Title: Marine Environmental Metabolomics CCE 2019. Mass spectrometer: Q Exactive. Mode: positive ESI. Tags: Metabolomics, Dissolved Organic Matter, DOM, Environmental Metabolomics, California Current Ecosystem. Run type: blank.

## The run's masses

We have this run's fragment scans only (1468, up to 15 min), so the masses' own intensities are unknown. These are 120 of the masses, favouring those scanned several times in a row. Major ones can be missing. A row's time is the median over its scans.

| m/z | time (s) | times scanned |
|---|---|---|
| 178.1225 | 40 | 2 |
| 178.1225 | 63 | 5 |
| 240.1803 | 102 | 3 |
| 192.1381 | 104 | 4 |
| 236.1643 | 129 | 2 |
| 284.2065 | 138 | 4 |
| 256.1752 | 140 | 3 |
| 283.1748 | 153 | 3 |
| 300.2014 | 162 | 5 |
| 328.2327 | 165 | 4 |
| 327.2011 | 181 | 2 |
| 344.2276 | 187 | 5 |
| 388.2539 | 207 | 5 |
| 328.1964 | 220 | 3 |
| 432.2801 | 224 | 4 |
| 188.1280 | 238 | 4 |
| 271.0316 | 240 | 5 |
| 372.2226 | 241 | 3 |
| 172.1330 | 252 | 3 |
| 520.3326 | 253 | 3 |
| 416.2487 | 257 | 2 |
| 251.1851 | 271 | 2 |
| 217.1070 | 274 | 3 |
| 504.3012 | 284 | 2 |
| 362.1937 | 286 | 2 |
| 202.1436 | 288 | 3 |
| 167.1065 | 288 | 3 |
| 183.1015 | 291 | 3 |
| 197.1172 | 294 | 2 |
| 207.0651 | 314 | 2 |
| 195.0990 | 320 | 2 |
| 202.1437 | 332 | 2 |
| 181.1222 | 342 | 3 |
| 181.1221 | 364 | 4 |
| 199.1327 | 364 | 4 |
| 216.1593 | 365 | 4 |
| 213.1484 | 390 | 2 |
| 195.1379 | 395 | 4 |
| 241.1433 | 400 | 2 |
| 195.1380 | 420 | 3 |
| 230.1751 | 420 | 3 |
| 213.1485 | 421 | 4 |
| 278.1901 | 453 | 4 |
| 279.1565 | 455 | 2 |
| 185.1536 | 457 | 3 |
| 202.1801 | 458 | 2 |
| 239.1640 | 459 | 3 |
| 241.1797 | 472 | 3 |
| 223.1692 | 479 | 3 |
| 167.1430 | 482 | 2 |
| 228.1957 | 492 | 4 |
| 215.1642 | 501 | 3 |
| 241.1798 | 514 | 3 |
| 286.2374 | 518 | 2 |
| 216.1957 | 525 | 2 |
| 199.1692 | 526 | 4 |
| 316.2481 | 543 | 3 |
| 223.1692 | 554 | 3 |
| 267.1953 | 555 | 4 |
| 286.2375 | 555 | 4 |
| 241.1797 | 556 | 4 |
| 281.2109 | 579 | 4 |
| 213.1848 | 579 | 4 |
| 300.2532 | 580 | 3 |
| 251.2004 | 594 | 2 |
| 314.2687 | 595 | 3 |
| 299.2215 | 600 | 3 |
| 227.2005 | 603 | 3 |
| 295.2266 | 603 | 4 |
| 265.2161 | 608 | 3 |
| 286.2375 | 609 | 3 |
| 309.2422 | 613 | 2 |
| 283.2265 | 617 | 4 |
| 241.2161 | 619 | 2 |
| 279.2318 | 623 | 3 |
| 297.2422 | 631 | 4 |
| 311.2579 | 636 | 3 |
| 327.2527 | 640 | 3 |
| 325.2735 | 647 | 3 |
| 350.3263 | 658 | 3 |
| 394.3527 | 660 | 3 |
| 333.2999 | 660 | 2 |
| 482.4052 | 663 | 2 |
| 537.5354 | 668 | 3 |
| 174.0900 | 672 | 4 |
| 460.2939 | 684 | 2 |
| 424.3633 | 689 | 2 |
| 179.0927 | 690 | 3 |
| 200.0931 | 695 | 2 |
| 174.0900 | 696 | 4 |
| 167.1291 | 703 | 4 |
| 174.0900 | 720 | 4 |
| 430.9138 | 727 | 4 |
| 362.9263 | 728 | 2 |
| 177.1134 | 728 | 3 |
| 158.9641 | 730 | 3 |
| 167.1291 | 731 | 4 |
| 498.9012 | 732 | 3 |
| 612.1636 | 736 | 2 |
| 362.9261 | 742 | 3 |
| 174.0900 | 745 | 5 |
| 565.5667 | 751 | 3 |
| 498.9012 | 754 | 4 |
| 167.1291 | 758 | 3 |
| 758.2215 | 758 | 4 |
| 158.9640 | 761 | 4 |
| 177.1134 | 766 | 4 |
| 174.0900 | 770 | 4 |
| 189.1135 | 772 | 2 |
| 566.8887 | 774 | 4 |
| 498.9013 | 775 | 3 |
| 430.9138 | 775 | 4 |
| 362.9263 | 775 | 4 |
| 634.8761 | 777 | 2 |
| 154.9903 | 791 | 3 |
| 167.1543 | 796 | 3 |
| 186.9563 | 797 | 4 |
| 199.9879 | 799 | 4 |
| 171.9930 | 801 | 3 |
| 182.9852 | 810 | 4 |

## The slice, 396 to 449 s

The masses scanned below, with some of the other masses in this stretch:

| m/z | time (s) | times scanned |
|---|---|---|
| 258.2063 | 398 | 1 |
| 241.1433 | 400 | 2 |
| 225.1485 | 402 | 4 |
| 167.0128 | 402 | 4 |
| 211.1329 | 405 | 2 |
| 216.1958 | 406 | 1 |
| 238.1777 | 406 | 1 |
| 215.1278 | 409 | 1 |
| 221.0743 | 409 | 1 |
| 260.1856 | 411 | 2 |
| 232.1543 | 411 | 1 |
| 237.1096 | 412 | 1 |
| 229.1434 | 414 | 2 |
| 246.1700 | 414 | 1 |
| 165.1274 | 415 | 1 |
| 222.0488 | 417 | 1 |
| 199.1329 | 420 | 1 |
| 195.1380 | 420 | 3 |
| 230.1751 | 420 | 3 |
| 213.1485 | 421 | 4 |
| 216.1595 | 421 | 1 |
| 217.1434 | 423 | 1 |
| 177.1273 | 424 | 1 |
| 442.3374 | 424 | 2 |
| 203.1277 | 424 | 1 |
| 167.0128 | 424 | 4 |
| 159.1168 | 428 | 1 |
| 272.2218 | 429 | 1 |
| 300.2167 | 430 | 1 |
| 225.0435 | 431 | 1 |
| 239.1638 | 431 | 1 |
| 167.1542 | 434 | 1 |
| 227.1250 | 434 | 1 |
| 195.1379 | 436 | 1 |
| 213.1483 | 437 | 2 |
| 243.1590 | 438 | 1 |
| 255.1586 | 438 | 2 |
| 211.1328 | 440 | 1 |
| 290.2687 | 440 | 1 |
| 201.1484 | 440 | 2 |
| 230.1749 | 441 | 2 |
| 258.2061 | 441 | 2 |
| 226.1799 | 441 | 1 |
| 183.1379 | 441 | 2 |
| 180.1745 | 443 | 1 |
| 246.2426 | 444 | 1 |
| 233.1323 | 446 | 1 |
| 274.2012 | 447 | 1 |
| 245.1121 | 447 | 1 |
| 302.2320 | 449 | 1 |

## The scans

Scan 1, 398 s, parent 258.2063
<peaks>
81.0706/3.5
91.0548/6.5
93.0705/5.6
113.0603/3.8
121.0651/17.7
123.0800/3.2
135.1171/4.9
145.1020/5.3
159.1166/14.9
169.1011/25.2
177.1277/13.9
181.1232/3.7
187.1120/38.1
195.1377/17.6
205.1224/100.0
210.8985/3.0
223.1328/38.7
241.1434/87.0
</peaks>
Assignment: Ion formula probably C14H28NO3+. Much of the strong signal is not assigned to this ion.

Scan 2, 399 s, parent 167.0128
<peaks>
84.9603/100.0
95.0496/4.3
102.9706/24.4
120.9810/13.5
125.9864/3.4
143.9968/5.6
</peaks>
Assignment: Reads as inorganic or metal-containing ion. (p = 0.80)

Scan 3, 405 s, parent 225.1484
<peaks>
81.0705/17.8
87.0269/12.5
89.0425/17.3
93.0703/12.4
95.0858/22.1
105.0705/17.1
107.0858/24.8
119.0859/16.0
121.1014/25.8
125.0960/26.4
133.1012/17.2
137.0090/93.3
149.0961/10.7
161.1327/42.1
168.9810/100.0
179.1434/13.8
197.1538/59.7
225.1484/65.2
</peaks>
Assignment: The ion is C13H21O3+. (p = 0.96).
Peak formulas, by exact mass:
- 225.1484 C13H21O3+ (precursor)
- 197.1538 C12H21O2+ loss of CO
- 179.1434 C12H19O+ loss of CH2O2
- 161.1327 C12H17+ loss of CH2O2 + H2O
- 149.0961 C10H13O+ loss of C3H8O2
- 133.1012 C10H13+ loss of C3H8O3
- 125.0960 C8H13O+ loss of C5H8O2
- 121.1014 C9H13+ loss of C4H8O3
- 119.0859 C9H11+ loss of C4H10O3
- 107.0858 C8H11+ loss of C5H10O3
- 105.0705 C8H9+ loss of C5H12O3
- 95.0858 C7H11+ loss of C6H10O3
- 93.0703 C7H9+ loss of C6H12O3
- 81.0705 C6H9+ loss of C7H12O3

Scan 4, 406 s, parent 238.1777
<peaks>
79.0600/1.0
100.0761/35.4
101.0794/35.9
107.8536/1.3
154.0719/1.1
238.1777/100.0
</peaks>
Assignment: The ion is C12H25NNaO2+. Another ion of the same compound would help confirm this.

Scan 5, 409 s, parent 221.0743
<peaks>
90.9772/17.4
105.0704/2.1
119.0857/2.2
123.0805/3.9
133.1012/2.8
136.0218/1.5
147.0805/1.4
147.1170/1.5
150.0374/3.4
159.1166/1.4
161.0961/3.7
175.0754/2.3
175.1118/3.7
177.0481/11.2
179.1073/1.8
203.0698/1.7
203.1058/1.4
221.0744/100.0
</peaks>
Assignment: Ion formula probably C11H13N2OS+. This spectrum alone may not be enough to confirm it. (p = 0.83).
Peak formulas, by exact mass:
- 221.0744 C11H13N2OS+ (precursor)
- 177.0481 C9H9N2S+ loss of C2H4O
- 161.0961 C11H13O+ loss of N2S
- 150.0374 C8H8NS+ loss of C3H5NO
- 147.0805 C10H11O+ loss of CH2N2S
- 136.0218 C7H6NS+ loss of C4H7NO
- 133.1012 C10H13+ loss of CN2OS
- 123.0805 C8H11O+ loss of C3H2N2S
- 119.0857 C9H11+ loss of C2H2N2OS
- 105.0704 C8H9+ loss of C3H4N2OS

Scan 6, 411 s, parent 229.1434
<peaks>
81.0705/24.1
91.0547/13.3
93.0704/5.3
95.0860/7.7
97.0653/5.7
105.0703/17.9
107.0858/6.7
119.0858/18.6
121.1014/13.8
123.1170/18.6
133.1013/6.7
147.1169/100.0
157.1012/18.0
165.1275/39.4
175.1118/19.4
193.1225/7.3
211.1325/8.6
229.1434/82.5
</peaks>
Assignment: Level 3: C12H20O4 | [M+H]+ | FA 12:2;O2 or isomer.
Peak formulas, by exact mass:
- 229.1434 C12H21O4+ (precursor)
- 193.1225 C12H17O2+ loss of 2 H2O
- 175.1118 C12H15O+ loss of 3 H2O
- 165.1275 C11H17O+ loss of CH2O2 + H2O
- 157.1012 C12H13+
- 147.1169 C11H15+
- 133.1013 C10H13+
- 123.1170 C9H15+ loss of C3H6O4
- 121.1014 C9H13+ loss of C3H8O4
- 119.0858 C9H11+
- 107.0858 C8H11+ loss of C4H10O4
- 105.0703 C8H9+
- 97.0653 C6H9O+ loss of C6H12O3
- 95.0860 C7H11+ loss of C5H10O4
- 93.0704 C7H9+ loss of C5H12O4
- 91.0547 C7H7+
- 81.0705 C6H9+ loss of C6H12O4

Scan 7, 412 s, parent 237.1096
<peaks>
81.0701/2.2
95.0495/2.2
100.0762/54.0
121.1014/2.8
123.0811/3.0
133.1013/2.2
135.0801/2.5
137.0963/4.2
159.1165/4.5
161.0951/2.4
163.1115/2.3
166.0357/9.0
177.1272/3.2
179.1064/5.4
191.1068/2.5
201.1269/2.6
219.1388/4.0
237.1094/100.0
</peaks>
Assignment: The ion is C11H18NaO4+. Another ion of the same compound would help confirm this.

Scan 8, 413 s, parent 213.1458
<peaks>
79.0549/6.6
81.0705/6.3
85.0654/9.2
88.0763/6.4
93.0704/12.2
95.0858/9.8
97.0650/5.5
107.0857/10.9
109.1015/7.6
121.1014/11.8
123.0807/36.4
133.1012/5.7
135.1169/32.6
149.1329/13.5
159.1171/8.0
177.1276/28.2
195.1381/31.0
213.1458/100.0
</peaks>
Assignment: Ion formula probably C10H22NaO3+. Another ion of the same compound would help confirm this.

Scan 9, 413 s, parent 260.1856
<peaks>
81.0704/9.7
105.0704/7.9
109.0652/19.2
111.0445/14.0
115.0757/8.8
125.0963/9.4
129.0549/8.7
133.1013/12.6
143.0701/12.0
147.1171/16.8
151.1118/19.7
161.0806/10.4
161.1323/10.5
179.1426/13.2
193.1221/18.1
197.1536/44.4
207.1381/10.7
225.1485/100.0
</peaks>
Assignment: C13H26NO4+; most likely C13H22O4 as [M+NH4]+. No structure assigned. (p = 0.99).
Peak formulas, by exact mass:
- 225.1485 C13H21O3+ loss of H2O + NH3
- 207.1381 C13H19O2+ loss of 2 H2O + NH3
- 197.1536 C12H21O2+ loss of CH5NO2
- 193.1221 C12H17O2+
- 179.1426 C12H19O+
- 161.1323 C12H17+
- 161.0806 C7H13O4+ loss of C6H13N
- 151.1118 C10H15O+
- 147.1171 C11H15+
- 143.0701 C7H11O3+ loss of C6H15NO
- 133.1013 C10H13+
- 129.0549 C6H9O3+ loss of C7H17NO
- 125.0963 C8H13O+ loss of C5H13NO3
- 115.0757 C6H11O2+ loss of C7H15NO2
- 111.0445 C6H7O2+
- 109.0652 C7H9O+
- 105.0704 C8H9+
- 81.0704 C6H9+ loss of C7H17NO4

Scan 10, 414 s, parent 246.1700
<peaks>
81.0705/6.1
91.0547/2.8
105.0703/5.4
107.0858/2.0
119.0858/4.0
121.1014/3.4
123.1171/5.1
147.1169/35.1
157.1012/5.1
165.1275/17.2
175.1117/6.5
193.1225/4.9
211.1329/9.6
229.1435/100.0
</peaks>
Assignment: Comes out with scan 6, and the two masses fit one molecule, C12H20O4, as [M+H]+ there and [M+NH4]+ here. So this ion is probably C12H24NO4+.
Peak formulas, by exact mass:
- 229.1435 C12H21O4+ loss of NH3
- 211.1329 C12H19O3+ loss of H2O + NH3
- 193.1225 C12H17O2+ loss of 2 H2O + NH3
- 175.1117 C12H15O+
- 165.1275 C11H17O+
- 157.1012 C12H13+
- 147.1169 C11H15+
- 123.1171 C9H15+ loss of C3H9NO4
- 105.0703 C8H9+
- 81.0705 C6H9+ loss of C6H15NO4

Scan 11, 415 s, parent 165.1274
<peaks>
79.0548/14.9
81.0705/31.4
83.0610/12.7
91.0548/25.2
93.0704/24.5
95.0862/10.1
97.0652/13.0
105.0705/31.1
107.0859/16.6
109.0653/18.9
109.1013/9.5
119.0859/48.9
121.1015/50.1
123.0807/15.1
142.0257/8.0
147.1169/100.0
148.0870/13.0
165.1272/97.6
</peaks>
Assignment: The ion is C11H17O+. May be an in-source fragment. (p = 1.00).
Peak formulas, by exact mass:
- 165.1272 C11H17O+ (precursor)
- 147.1169 C11H15+ loss of H2O
- 123.0807 C8H11O+ loss of C3H6
- 121.1015 C9H13+ loss of C2H4O
- 119.0859 C9H11+ loss of C2H6O
- 109.1013 C8H13+ loss of C3H4O
- 109.0653 C7H9O+ loss of C4H8
- 107.0859 C8H11+ loss of C3H6O
- 105.0705 C8H9+ loss of C3H8O
- 97.0652 C6H9O+ loss of C5H8
- 95.0862 C7H11+ loss of C4H6O
- 93.0704 C7H9+ loss of C4H8O
- 91.0548 C7H7+ loss of C4H10O
- 81.0705 C6H9+ loss of C5H8O
- 79.0548 C6H7+ loss of C5H10O

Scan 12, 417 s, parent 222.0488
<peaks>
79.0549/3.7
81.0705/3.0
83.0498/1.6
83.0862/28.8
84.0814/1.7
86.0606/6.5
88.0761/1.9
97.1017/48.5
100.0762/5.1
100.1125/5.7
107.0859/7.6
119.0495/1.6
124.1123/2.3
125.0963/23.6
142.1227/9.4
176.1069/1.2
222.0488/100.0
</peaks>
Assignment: [M+H]+ of C8H16BrNO; best candidate, uncertain: 8-bromooctanamide, NC(=O)CCCCCCCBr. (p = 0.51).
Possible structures for C8H16BrNO [M+H]+ (probability):
- 8-bromooctanamide, NC(=O)CCCCCCCBr (51%)
- not listed (49%)
Peak formulas, by exact mass:
- 222.0488 C8H17BrNO+ (precursor)
- 142.1227 C8H16NO+ loss of HBr
- 124.1123 C8H14N+
- 107.0859 C8H11+
- 100.1125 C6H14N+ loss of C2H3BrO
- 100.0762 C5H10NO+ loss of C3H7Br
- 97.1017 C7H13+ loss of CH4BrNO
- 86.0606 C4H8NO+ loss of C4H9Br
- 83.0862 C6H11+ loss of C2H6BrNO
- 81.0705 C6H9+
- 79.0549 C6H7+

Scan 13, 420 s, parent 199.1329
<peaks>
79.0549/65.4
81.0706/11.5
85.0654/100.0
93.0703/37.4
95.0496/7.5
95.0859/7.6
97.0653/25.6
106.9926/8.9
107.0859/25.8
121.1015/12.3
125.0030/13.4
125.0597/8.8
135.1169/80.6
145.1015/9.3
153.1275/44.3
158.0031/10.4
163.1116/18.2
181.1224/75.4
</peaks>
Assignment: The ion is C11H19O3+. (p = 1.00).
Peak formulas, by exact mass:
- 181.1224 C11H17O2+ loss of H2O
- 163.1116 C11H15O+ loss of 2 H2O
- 153.1275 C10H17O+ loss of CH2O2
- 145.1015 C11H13+ loss of 3 H2O
- 135.1169 C10H15+ loss of CH2O2 + H2O
- 125.0597 C7H9O2+ loss of C4H10O
- 121.1015 C9H13+ loss of C2H6O3
- 107.0859 C8H11+ loss of C3H8O3
- 97.0653 C6H9O+ loss of C5H10O2
- 95.0859 C7H11+ loss of C4H8O3
- 95.0496 C6H7O+ loss of C5H12O2
- 93.0703 C7H9+ loss of C4H10O3
- 85.0654 C5H9O+ loss of C6H10O2
- 81.0706 C6H9+ loss of C5H10O3
- 79.0549 C6H7+ loss of C5H12O3

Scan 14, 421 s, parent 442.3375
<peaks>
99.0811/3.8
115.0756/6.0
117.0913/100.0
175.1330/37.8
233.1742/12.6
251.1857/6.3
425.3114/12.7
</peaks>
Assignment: Likely PPG (7), CC(O)COC(C)COC(C)COC(C)COC(C)COC(C)COC(C)CO (C21H44O8, [M+NH4]+). (p = 0.76).
Possible structures for C21H44O8 [M+NH4]+ (probability):
- PPG (7), CC(O)COC(C)COC(C)COC(C)COC(C)COC(C)COC(C)CO (76%)
- CC(O)COCC(C)OCC(C)OCC(C)OCC(C)OCC(C)OCC(C)O (4%)
- not listed (20%)
Peak formulas, by exact mass:
- 425.3114 C21H45O8+ loss of NH3
- 251.1857 C12H27O5+ loss of C9H21NO3
- 175.1330 C9H19O3+
- 117.0913 C6H13O2+
- 115.0756 C6H11O2+

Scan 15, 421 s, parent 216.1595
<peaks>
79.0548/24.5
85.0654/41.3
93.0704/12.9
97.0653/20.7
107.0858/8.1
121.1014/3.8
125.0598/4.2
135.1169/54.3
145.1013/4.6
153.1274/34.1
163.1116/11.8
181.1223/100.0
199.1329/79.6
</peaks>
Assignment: C11H22NO3+; most likely C11H18O3 as [M+NH4]+. No structure assigned. (p = 0.99).
Peak formulas, by exact mass:
- 199.1329 C11H19O3+ loss of NH3
- 181.1223 C11H17O2+ loss of H2O + NH3
- 163.1116 C11H15O+ loss of 2 H2O + NH3
- 153.1274 C10H17O+ loss of CH5NO2
- 145.1013 C11H13+
- 135.1169 C10H15+
- 107.0858 C8H11+
- 97.0653 C6H9O+ loss of C5H13NO2
- 93.0704 C7H9+
- 85.0654 C5H9O+ loss of C6H13NO2
- 79.0548 C6H7+

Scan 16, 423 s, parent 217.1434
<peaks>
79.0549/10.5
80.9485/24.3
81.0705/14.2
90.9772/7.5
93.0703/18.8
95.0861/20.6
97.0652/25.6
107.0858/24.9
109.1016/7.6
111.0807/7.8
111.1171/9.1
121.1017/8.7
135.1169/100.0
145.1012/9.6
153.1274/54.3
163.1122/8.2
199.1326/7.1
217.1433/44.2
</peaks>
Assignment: Likely Undecanedioic acid, O=C(O)CCCCCCCCCC(=O)O (C11H20O4, [M+H]+). (p = 0.74).
Possible structures for C11H20O4 [M+H]+ (probability):
- Undecanedioic acid, O=C(O)CCCCCCCCCC(=O)O (74%)
- not listed (26%)
Peak formulas, by exact mass:
- 217.1433 C11H21O4+ (precursor)
- 199.1326 C11H19O3+ loss of H2O
- 163.1122 C11H15O+ loss of 3 H2O
- 153.1274 C10H17O+ loss of CH2O2 + H2O
- 145.1012 C11H13+
- 135.1169 C10H15+
- 121.1017 C9H13+
- 111.1171 C8H15+ loss of C3H6O4
- 111.0807 C7H11O+ loss of C4H10O3
- 109.1016 C8H13+ loss of C3H8O4
- 107.0858 C8H11+
- 97.0652 C6H9O+ loss of C5H12O3
- 95.0861 C7H11+ loss of C4H10O4
- 93.0703 C7H9+
- 81.0705 C6H9+ loss of C5H12O4
- 79.0549 C6H7+

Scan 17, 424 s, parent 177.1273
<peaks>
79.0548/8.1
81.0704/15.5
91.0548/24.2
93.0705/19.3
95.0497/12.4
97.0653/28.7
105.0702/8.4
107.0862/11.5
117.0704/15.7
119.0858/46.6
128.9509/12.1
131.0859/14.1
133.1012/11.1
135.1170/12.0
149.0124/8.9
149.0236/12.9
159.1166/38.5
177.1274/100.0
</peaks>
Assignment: The ion is C12H17O+. (p = 1.00).
Peak formulas, by exact mass:
- 177.1274 C12H17O+ (precursor)
- 159.1166 C12H15+ loss of H2O
- 135.1170 C10H15+ loss of C2H2O
- 133.1012 C10H13+ loss of C2H4O
- 131.0859 C10H11+ loss of C2H6O
- 119.0858 C9H11+ loss of C3H6O
- 117.0704 C9H9+ loss of C3H8O
- 107.0862 C8H11+ loss of C4H6O
- 105.0702 C8H9+ loss of C4H8O
- 97.0653 C6H9O+ loss of C6H8
- 95.0497 C6H7O+ loss of C6H10
- 93.0705 C7H9+ loss of C5H8O
- 91.0548 C7H7+ loss of C5H10O
- 81.0704 C6H9+ loss of C6H8O
- 79.0548 C6H7+ loss of C6H10O

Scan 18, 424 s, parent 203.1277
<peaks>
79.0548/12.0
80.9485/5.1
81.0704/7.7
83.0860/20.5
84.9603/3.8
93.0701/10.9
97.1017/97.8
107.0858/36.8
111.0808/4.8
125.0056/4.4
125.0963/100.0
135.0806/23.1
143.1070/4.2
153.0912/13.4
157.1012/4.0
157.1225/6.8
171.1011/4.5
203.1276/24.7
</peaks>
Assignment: Tentatively COC(=O)CCCCCCCC(=O)O or a related isomer (C10H18O4, [M+H]+). (p = 0.51).
Possible structures for C10H18O4 [M+H]+ (probability):
- COC(=O)CCCCCCCC(=O)O (38%)
- Sebacic acid, O=C(O)CCCCCCCCC(=O)O (9%)
- not listed (53%)
Peak formulas, by exact mass:
- 203.1276 C10H19O4+ (precursor)
- 157.1225 C9H17O2+ loss of CH2O2
- 153.0912 C9H13O2+
- 143.1070 C8H15O2+ loss of C2H4O2
- 135.0806 C9H11O+
- 125.0963 C8H13O+ loss of C2H6O3
- 111.0808 C7H11O+ loss of C3H8O3
- 107.0858 C8H11+
- 97.1017 C7H13+ loss of C3H6O4
- 93.0701 C7H9+
- 83.0860 C6H11+ loss of C4H8O4
- 81.0704 C6H9+ loss of C4H10O4
- 79.0548 C6H7+

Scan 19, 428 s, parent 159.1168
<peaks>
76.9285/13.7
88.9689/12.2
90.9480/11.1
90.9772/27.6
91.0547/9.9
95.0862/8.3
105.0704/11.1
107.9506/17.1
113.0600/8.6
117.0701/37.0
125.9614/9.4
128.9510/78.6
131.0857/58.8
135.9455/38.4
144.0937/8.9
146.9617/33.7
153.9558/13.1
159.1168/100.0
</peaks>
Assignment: Ion formula probably C12H15+. Much of the strong signal is not assigned to this ion.

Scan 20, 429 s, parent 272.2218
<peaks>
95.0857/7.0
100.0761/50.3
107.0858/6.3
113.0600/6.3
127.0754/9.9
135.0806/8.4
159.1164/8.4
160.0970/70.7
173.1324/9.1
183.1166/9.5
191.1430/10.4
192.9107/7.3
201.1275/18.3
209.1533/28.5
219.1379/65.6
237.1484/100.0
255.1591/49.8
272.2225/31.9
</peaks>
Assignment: C15H30NO3+; most likely C15H29NO3 as [M+H]+. No structure assigned. Much of the strong signal is not assigned to this ion.

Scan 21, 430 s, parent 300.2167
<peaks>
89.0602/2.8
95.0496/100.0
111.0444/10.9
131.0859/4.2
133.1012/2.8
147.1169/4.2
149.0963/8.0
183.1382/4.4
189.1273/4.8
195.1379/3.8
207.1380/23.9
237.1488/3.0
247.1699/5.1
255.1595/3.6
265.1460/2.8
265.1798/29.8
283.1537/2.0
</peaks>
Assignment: C16H30NO4+; most likely C16H26O4 as [M+NH4]+. No structure assigned. (p = 0.99).
Peak formulas, by exact mass:
- 265.1798 C16H25O3+ loss of H2O + NH3
- 247.1699 C16H23O2+ loss of 2 H2O + NH3
- 207.1380 C13H19O2+
- 189.1273 C13H17O+
- 183.1382 C11H19O2+ loss of C5H11NO2
- 149.0963 C10H13O+
- 147.1169 C11H15+
- 131.0859 C10H11+
- 111.0444 C6H7O2+ loss of C10H23NO2
- 95.0496 C6H7O+

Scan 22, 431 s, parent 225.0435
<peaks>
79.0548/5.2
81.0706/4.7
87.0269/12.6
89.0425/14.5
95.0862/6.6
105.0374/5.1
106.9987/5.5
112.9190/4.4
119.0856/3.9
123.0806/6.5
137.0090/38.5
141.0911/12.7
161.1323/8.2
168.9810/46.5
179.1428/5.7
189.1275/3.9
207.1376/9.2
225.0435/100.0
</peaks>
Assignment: Mass differences fit C4H8 to 168.9810. Small ions: 81.0706 C6H9+, 79.0548 C6H7+. Formula: undetermined. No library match.

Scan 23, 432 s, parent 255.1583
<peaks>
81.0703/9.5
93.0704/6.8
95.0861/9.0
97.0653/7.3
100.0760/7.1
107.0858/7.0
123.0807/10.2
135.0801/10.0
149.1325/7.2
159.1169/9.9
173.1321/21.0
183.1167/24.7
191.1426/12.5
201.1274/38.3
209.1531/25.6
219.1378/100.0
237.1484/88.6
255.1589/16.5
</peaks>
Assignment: C14H23O4+; most likely C14H22O4 as [M+H]+. No structure assigned. (p = 0.79).
Peak formulas, by exact mass:
- 255.1589 C14H23O4+ (precursor)
- 237.1484 C14H21O3+ loss of H2O
- 219.1378 C14H19O2+ loss of 2 H2O
- 201.1274 C14H17O+ loss of 3 H2O
- 183.1167 C14H15+
- 173.1321 C13H17+
- 159.1169 C12H15+
- 149.1325 C11H17+ loss of C3H6O4
- 135.0801 C9H11O+ loss of C5H12O3
- 123.0807 C8H11O+ loss of C6H12O3
- 107.0858 C8H11+ loss of C6H12O4
- 97.0653 C6H9O+ loss of C8H14O3
- 95.0861 C7H11+ loss of C7H12O4
- 93.0704 C7H9+ loss of C7H14O4
- 81.0703 C6H9+ loss of C8H14O4

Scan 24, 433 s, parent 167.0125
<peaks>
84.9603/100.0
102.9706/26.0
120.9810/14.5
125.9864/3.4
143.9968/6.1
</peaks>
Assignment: Reads as inorganic or metal-containing ion. (p = 0.80)

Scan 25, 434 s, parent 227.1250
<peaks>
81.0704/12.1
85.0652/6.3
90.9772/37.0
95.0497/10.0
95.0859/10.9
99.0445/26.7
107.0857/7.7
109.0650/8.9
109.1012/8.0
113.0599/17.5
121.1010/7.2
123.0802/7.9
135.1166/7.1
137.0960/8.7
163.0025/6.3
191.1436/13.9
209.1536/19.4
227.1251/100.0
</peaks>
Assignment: Ion formula probably C10H20NaO4+. Another ion of the same compound would help confirm this. (p = 0.74).
Peak formulas, by exact mass:
- 227.1251 C10H20NaO4+ (precursor)
- 137.0960 C9H13O+
- 135.1166 C10H15+
- 123.0802 C8H11O+
- 121.1010 C9H13+
- 113.0599 C6H9O2+
- 109.1012 C8H13+
- 109.0650 C7H9O+
- 107.0857 C8H11+
- 99.0445 C5H7O2+
- 95.0859 C7H11+
- 95.0497 C6H7O+
- 85.0652 C5H9O+ loss of C5H11NaO3
- 81.0704 C6H9+

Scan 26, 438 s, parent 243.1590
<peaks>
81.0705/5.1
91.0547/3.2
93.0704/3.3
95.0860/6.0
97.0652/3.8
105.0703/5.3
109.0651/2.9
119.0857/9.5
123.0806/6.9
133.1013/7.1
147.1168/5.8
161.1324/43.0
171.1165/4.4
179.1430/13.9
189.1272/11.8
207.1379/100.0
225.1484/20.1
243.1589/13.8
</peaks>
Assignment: C13H23O4+; most likely C13H22O4 as [M+H]+. No structure assigned. (p = 0.92).
Peak formulas, by exact mass:
- 243.1589 C13H23O4+ (precursor)
- 225.1484 C13H21O3+ loss of H2O
- 207.1379 C13H19O2+ loss of 2 H2O
- 189.1272 C13H17O+ loss of 3 H2O
- 179.1430 C12H19O+ loss of CH2O2 + H2O
- 171.1165 C13H15+
- 161.1324 C12H17+
- 147.1168 C11H15+
- 133.1013 C10H13+
- 123.0806 C8H11O+ loss of C5H12O3
- 119.0857 C9H11+
- 105.0703 C8H9+
- 95.0860 C7H11+ loss of C6H12O4
- 81.0705 C6H9+ loss of C7H14O4

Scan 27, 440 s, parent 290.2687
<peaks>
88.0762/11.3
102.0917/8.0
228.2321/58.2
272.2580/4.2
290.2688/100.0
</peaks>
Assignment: C16H36NO3+; most likely C16H35NO3 as [M+H]+. No structure assigned. (p = 0.81).
Possible structures for C16H35NO3 [M+H]+ (probability):
- N,N-bis(2-hydroxyethyl)dodecan-1-amine oxide, CCCCCCCCCCCC[N+]([O-])(CCO)CCO (23%)
- 2-[decyl-[2-(2-hydroxyethoxy)ethyl]amino]ethanol, CCCCCCCCCCN(CCO)CCOCCO (21%)
- 1-[bis(2-hydroxyethyl)amino]dodecan-2-ol, CCCCCCCCCCC(O)CN(CCO)CCO (5%)
- not listed (51%)
Peak formulas, by exact mass:
- 290.2688 C16H36NO3+ (precursor)
- 228.2321 C14H30NO+ loss of C2H6O2
- 102.0917 C5H12NO+ loss of C11H24O2
- 88.0762 C4H10NO+

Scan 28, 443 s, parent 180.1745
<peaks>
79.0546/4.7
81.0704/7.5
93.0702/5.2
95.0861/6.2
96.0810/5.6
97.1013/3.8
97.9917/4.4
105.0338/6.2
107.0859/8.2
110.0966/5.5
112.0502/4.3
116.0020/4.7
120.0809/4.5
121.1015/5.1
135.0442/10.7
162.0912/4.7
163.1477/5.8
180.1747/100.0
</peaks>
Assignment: The ion is C12H22N+. May be an in-source fragment. (p = 1.00).
Peak formulas, by exact mass:
- 180.1747 C12H22N+ (precursor)
- 163.1477 C12H19+ loss of NH3
- 121.1015 C9H13+ loss of C3H9N
- 110.0966 C7H12N+ loss of C5H10
- 107.0859 C8H11+ loss of C4H11N
- 97.1013 C7H13+ loss of C5H9N
- 96.0810 C6H10N+ loss of C6H12
- 95.0861 C7H11+ loss of C5H11N
- 93.0702 C7H9+ loss of C5H13N
- 81.0704 C6H9+ loss of C6H13N
- 79.0546 C6H7+ loss of C6H15N

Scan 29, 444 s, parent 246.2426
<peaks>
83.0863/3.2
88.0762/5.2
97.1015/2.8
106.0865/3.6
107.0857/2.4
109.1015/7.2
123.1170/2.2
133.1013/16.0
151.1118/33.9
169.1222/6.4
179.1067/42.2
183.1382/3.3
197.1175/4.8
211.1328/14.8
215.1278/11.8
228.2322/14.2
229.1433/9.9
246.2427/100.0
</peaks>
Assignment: The ion is C14H32NO2+.

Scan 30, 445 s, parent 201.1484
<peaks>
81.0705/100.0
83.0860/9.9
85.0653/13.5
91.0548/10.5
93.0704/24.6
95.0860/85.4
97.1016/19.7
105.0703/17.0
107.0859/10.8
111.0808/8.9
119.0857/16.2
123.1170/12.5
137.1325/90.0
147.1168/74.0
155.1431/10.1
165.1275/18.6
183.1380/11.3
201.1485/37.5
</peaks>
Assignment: C11H21O3+; most likely C11H20O3 as [M+H]+. No structure assigned. (p = 0.88).
Possible structures for C11H20O3 [M+H]+ (probability):
- 9-acetyl pelargonic acid, CC(=O)CCCCCCCCC(=O)O (21%)
- not listed (79%)
Peak formulas, by exact mass:
- 201.1485 C11H21O3+ (precursor)
- 183.1380 C11H19O2+ loss of H2O
- 165.1275 C11H17O+ loss of 2 H2O
- 155.1431 C10H19O+ loss of CH2O2
- 147.1168 C11H15+ loss of 3 H2O
- 137.1325 C10H17+ loss of CH2O2 + H2O
- 123.1170 C9H15+ loss of C2H6O3
- 119.0857 C9H11+
- 111.0808 C7H11O+ loss of C4H10O2
- 107.0859 C8H11+
- 105.0703 C8H9+
- 97.1016 C7H13+ loss of C4H8O3
- 95.0860 C7H11+ loss of C4H10O3
- 93.0704 C7H9+
- 91.0548 C7H7+
- 85.0653 C5H9O+ loss of C6H12O2
- 83.0860 C6H11+ loss of C5H10O3
- 81.0705 C6H9+ loss of C5H12O3

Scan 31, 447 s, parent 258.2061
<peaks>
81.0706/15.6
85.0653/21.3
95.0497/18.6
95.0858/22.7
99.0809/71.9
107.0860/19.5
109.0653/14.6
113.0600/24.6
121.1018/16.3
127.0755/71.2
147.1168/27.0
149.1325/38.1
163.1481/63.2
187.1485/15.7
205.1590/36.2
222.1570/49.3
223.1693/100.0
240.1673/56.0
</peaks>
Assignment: C14H28NO3+; most likely C14H24O3 as [M+NH4]+. No structure assigned. (p = 0.87).
Peak formulas, by exact mass:
- 223.1693 C14H23O2+ loss of H2O + NH3
- 205.1590 C14H21O+ loss of 2 H2O + NH3
- 187.1485 C14H19+
- 163.1481 C12H19+
- 149.1325 C11H17+
- 147.1168 C11H15+
- 127.0755 C7H11O2+ loss of C7H17NO
- 121.1018 C9H13+
- 113.0600 C6H9O2+ loss of C8H19NO
- 109.0653 C7H9O+
- 107.0860 C8H11+
- 99.0809 C6H11O+ loss of C8H17NO2
- 95.0858 C7H11+ loss of C7H17NO3
- 95.0497 C6H7O+
- 85.0653 C5H9O+ loss of C9H19NO2
- 81.0706 C6H9+ loss of C8H19NO3

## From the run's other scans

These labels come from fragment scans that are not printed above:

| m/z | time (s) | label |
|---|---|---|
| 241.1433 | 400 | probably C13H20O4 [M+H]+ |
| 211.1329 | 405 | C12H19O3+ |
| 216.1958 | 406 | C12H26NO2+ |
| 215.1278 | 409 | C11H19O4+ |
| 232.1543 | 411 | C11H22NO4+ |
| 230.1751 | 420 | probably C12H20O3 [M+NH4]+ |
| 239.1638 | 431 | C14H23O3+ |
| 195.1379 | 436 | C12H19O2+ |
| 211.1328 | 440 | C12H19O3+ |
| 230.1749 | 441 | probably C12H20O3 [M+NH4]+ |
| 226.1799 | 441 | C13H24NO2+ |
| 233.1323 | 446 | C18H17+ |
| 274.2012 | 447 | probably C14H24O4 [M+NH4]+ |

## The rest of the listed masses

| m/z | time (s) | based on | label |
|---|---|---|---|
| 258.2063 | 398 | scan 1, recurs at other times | tentatively C14H28NO3+ (the spectrum may be mixed) (perhaps background, or a peak's tail) |
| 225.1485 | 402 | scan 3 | C13H21O3+ |
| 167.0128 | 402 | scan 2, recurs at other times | probably an inorganic or metal-containing ion (perhaps background, or a peak's tail) |
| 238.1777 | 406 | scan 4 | probably C12H25NNaO2+ |
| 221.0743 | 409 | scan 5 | tentatively C11H13N2OS+ |
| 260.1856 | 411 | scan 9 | probably C13H22O4 [M+NH4]+ |
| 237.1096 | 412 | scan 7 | probably C11H18NaO4+ |
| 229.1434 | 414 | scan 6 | tentatively FA 12:2;O2 or an isomer, C12H20O4 [M+H]+ |
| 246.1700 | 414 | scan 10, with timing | probably [M+NH4]+ of the molecule that gives 229.1434 (tentatively FA 12:2;O2 or an isomer) |
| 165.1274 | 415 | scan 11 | C11H17O+ |
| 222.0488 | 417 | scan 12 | tentatively 8-bromooctanamide, C8H16BrNO [M+H]+ |
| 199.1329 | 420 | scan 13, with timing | probably [M+H-H2O]+ of the molecule that gives 217.1434 (likely Undecanedioic acid) |
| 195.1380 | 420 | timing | probably [M+H-H2O]+ of the molecule that gives 230.1751 (C12H20O3) |
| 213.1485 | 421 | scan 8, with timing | tentatively C10H22NaO3+, though it may just be [M+H]+ of the molecule that gives 230.1751 (C12H20O3) |
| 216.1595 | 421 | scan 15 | probably C11H18O3 [M+NH4]+ |
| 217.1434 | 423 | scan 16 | likely Undecanedioic acid, C11H20O4 [M+H]+ |
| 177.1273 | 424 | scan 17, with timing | probably [M+H-2H2O]+ of the molecule that gives 230.1751 (C12H20O3) |
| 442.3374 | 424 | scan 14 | likely PPG (7), C21H44O8 [M+NH4]+, usually a lab contaminant |
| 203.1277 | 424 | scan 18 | tentatively COC(=O)CCCCCCCC(=O)O or an isomer, C10H18O4 [M+H]+ |
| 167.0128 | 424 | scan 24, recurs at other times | probably an inorganic or metal-containing ion (perhaps background, or a peak's tail) |
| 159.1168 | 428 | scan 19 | tentatively C12H15+ (the spectrum may be mixed) |
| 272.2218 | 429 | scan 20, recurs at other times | probably C15H29NO3 [M+H]+ (the spectrum may be mixed) (perhaps background, or a peak's tail) |
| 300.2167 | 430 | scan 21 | probably C16H26O4 [M+NH4]+ |
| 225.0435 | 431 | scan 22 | unassigned |
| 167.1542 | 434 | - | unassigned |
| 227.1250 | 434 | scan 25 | tentatively C10H20NaO4+ |
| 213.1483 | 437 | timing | probably [M+H]+ of the molecule that gives 230.1749 (C12H20O3) |
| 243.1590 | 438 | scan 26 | probably C13H22O4 [M+H]+ |
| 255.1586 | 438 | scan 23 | probably C14H22O4 [M+H]+ |
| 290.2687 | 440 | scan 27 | probably C16H35NO3 [M+H]+ |
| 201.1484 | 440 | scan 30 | probably C11H20O3 [M+H]+ |
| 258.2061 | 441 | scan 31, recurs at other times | probably C14H24O3 [M+NH4]+ (perhaps background, or a peak's tail) |
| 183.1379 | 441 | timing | probably [M+H-H2O]+ of the molecule that gives 201.1484 (C11H20O3) |
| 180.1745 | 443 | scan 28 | C12H22N+ |
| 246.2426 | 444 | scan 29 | probably C14H32NO2+ |
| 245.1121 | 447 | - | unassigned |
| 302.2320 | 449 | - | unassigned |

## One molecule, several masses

- At 414 s, 2 masses probably come from one molecule, tentatively FA 12:2;O2 or an isomer (C12H20O4): 229.1434 [M+H]+ and 246.1700 [M+NH4]+.
- At 420 s, 3 masses probably come from one molecule, C12H20O3: 230.1751 [M+NH4]+, 195.1380 [M+H-H2O]+ and 177.1273 [M+H-2H2O]+.
- At 423 s, 2 masses probably come from one molecule, likely Undecanedioic acid (C11H20O4): 217.1434 [M+H]+ and 199.1329 [M+H-H2O]+.
- At 440 s, 2 masses probably come from one molecule, C11H20O3: 201.1484 [M+H]+ and 183.1379 [M+H-H2O]+.
- At 441 s, 2 masses probably come from one molecule, C12H20O3: 230.1749 [M+NH4]+ and 213.1483 [M+H]+.